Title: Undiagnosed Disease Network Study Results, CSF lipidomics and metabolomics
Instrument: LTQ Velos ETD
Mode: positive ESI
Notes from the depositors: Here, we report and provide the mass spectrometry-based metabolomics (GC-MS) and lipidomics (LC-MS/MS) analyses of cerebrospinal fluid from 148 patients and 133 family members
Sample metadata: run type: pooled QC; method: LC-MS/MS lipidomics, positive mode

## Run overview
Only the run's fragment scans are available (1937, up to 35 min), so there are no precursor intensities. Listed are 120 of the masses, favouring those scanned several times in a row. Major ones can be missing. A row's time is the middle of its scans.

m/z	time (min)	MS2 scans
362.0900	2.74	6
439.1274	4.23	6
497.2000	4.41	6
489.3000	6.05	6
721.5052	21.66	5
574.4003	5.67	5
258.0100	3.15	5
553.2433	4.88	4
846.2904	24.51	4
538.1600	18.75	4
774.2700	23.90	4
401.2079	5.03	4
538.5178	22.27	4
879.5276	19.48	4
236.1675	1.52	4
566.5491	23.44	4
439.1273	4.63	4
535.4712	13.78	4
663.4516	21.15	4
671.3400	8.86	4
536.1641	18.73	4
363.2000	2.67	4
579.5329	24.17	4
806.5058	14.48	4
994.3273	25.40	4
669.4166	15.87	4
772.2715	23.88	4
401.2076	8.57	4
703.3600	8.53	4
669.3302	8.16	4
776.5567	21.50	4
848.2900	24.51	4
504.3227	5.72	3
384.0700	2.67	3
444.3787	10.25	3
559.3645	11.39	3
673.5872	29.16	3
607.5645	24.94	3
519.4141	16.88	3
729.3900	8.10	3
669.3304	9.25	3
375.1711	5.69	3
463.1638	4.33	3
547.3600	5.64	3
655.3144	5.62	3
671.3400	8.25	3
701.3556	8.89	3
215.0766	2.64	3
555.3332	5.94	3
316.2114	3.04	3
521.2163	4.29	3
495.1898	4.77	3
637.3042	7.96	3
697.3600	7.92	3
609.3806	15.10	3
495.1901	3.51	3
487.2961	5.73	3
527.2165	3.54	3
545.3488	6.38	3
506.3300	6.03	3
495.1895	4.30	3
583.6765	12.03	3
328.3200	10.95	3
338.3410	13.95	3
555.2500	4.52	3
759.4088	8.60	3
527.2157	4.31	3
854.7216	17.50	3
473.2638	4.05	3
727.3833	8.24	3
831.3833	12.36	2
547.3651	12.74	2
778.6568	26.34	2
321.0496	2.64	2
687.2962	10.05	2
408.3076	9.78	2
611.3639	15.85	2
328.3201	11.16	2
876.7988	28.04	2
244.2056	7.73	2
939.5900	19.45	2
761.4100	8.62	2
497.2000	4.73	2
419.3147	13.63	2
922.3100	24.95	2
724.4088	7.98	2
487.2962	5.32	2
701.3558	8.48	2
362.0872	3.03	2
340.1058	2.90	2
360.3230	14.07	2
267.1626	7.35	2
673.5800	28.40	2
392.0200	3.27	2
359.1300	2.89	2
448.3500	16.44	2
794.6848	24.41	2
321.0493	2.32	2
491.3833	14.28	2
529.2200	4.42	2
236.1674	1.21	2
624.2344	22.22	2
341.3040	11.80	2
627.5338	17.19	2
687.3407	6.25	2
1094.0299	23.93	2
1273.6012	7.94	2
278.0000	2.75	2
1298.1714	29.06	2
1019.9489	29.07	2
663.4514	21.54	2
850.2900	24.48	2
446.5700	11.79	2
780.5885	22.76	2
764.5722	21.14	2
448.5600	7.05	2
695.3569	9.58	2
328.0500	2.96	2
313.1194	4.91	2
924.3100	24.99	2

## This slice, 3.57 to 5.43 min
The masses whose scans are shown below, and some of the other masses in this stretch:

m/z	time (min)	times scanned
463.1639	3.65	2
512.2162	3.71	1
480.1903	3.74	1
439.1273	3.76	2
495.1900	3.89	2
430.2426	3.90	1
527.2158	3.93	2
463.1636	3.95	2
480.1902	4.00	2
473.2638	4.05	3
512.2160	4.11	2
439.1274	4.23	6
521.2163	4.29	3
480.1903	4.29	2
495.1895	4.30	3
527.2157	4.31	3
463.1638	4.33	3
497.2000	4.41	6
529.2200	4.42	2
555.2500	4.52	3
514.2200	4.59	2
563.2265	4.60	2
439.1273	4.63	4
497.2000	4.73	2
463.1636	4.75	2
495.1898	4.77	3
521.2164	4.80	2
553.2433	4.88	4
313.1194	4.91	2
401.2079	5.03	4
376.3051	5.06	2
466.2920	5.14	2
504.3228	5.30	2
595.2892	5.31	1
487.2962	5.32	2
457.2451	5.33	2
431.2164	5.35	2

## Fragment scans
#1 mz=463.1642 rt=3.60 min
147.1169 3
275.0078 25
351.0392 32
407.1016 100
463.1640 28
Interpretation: Mass differences fit C4H8 to 407.1016. Tentative formulas, best first: C20H33O8P2+ 0.09. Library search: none.

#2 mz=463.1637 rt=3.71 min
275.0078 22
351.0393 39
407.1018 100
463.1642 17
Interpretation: Mass differences fit C4H8 to 407.1018. Tentative formulas, best first: C20H33O8P2+ 0.31. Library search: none.

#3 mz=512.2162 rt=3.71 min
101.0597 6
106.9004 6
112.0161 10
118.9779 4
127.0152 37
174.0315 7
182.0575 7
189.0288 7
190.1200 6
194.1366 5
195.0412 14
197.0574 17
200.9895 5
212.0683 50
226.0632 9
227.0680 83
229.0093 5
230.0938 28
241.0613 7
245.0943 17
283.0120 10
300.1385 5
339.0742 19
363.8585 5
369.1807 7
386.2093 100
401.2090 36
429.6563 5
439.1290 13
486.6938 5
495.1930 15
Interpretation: Tentative formulas, best first: C21H40NO9P2+ 0.87. Under C21H40NO9P2+: fragment formulas: 386.2093 C19H33NO5P+, 227.0680 C7H16O6P+. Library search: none.

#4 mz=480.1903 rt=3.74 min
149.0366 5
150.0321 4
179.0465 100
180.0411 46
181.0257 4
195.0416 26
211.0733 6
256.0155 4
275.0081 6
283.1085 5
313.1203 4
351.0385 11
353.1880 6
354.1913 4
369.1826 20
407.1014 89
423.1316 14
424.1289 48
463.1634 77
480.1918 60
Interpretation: Mass differences fit NH3 to 463.1634, C4H8 to 424.1289. No formula scored well. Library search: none.

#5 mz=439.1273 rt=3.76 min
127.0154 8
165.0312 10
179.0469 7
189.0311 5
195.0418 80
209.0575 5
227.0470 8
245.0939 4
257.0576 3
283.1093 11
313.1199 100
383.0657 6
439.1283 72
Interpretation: Tentative formulas, best first: C17H29O9P2+ 0.39; C22H25NaO6P+ 0.19. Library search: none.

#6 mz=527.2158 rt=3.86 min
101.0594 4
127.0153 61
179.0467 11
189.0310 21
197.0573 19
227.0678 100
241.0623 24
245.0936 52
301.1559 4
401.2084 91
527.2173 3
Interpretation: Fragment formulas: 401.2084 C20H34O6P+, 227.0678 C7H16O6P+, 127.0153 C2H8O4P+. Likely formula C22H40O10P2 ([M+H]+, ion C22H41O10P2+). Confidence 0.81.
Structure candidates for C22H40O10P2 [M+H]+, most likely first:
  COP(=O)(OC)OCC(CO)(CO)COP(=O)(OC)Oc1ccc(C(C)(C)C)cc1C(C)(C)C (in silico) (14%)
  something else (86%)

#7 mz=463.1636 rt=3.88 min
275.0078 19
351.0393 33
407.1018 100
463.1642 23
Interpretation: Mass differences fit C4H8 to 407.1018. Tentative formulas, best first: C20H33O8P2+ 0.35. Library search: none.

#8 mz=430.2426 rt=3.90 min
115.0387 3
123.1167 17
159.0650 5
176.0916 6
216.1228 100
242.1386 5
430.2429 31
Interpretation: Composition C21H36NO8+; not identified further. Confidence 0.99.

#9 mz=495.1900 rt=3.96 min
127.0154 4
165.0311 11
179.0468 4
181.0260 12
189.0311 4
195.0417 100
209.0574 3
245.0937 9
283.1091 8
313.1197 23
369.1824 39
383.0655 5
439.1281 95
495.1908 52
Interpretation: Mass differences fit C4H8 to 439.1281. Tentative formulas, best first: C21H37O9P2+ 0.59. If right, neutral C21H36O9P2, [M+H]+. Under C21H37O9P2+: peaks explained: 439.1281 C17H29O9P2+, 369.1824 C19H30O5P+, 195.0417 C6H12O5P+. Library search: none.

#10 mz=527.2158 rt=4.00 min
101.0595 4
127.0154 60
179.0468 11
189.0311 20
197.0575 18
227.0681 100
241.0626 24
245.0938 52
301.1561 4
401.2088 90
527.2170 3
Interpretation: Likely formula C22H40O10P2 ([M+H]+, ion C22H41O10P2+). Confidence 0.81.
Structure candidates for C22H40O10P2 [M+H]+, most likely first:
  COP(=O)(OC)OCC(CO)(CO)COP(=O)(OC)Oc1ccc(C(C)(C)C)cc1C(C)(C)C (in silico) (14%)
  something else (86%)

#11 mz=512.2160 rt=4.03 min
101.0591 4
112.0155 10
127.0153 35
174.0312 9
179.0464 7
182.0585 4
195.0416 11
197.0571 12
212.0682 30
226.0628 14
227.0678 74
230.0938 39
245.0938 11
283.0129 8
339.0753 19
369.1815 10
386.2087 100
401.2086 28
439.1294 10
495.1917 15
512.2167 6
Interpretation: Tentative formulas, best first: C21H40NO9P2+ 0.88. Under C21H40NO9P2+: fragments: 386.2087 C19H33NO5P+, 230.0938 C10H17NO3P+, 227.0678 C7H16O6P+. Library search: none.

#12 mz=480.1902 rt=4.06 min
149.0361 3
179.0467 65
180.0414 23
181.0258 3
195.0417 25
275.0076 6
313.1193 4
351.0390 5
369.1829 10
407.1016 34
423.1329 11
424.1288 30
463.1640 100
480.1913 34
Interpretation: Mass differences fit NH3 to 463.1640, C4H8 to 424.1288. No formula scored well. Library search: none.

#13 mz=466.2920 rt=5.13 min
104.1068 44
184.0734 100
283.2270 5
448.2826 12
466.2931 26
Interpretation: Fragments are those of a lysophosphatidylcholine. Mass fits LPC 14:1, C22H44NO7P, as [M+H]+.

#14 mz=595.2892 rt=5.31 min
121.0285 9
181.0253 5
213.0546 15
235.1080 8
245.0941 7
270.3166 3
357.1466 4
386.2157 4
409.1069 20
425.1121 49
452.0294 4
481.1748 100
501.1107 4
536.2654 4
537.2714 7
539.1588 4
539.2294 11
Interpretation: Tentative formulas, best first: C35H39N4O5+ 0.12. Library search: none.

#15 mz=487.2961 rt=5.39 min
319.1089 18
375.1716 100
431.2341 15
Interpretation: Mass differences fit C4H8 to 431.2341. Tentatively CC(C)(C)c1cc2c(c(C(C)(C)C)c1)OP(=O)(O)Oc1c(cc(C(C)(C)C)cc1C(C)(C)C)C2 (C29H43O4P, [M+H]+). Confidence 0.54. Likely class: Organic phosphoric acids and derivatives.
Structure candidates for C29H43O4P [M+H]+, most likely first:
  CC(C)(C)c1cc2c(c(C(C)(C)C)c1)OP(=O)(O)Oc1c(cc(C(C)(C)C)cc1C(C)(C)C)C2 (54%)
  CC(C)(C)c1ccc2c(C(C)(C)C)c1Cc1c(C(C)(C)C)ccc(c1C(C)(C)C)OP(=O)(O)O2 (4%)
  COP1(=O)Oc2c(cc(C(C)(C)C)cc2C(C)(C)C)-c2cc(C(C)(C)C)cc(C(C)(C)C)c2O1 (4%)
  CC(C)(C)c1cc2c(c(C(C)(C)C)c1)Cc1c(cc(C(C)(C)C)cc1C(C)(C)C)OP(=O)(O)O2 (4%)
  something else (34%)

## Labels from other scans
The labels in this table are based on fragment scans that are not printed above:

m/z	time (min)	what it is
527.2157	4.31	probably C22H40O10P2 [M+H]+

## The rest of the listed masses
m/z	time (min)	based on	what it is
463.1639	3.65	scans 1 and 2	not assigned
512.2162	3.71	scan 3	not assigned
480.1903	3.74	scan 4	not assigned
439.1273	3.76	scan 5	not assigned
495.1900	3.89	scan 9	not assigned
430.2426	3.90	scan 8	C21H36NO8+
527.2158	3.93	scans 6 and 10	probably C22H40O10P2 [M+H]+
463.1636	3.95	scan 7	not assigned
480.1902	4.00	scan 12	not assigned
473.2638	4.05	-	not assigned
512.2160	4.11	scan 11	not assigned
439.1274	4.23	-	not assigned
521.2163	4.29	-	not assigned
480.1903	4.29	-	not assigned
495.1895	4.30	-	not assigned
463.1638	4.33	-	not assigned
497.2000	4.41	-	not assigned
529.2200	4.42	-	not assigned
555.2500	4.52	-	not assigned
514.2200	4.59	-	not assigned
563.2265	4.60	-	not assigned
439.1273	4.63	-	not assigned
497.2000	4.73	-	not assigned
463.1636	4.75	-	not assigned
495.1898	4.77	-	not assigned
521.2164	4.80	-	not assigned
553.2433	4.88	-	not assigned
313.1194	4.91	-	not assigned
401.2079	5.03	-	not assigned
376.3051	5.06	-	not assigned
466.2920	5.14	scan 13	LPC 14:1, C22H44NO7P [M+H]+
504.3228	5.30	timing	probably [M+NH4]+ of the molecule that gives 487.2962 (C29H43O4P), usually a lab contaminant
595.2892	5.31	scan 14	not assigned
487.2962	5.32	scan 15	tentatively CC(C)(C)c1cc2c(c(C(C)(C)C)c1)OP(=O)(O)Oc1c(cc(C(C)(C)C)cc1C(C)(C)C)C2, C29H43O4P [M+H]+, usually a lab contaminant
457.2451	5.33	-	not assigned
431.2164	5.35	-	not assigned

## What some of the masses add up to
- At 5.32 min, 2 masses probably come from one molecule, tentatively CC(C)(C)c1cc2c(c(C(C)(C)C)c1)OP(=O)(O)Oc1c(cc(C(C)(C)C)cc1C(C)(C)C)C2 (C29H43O4P), usually a lab contaminant: 487.2962 [M+H]+ and 504.3228 [M+NH4]+.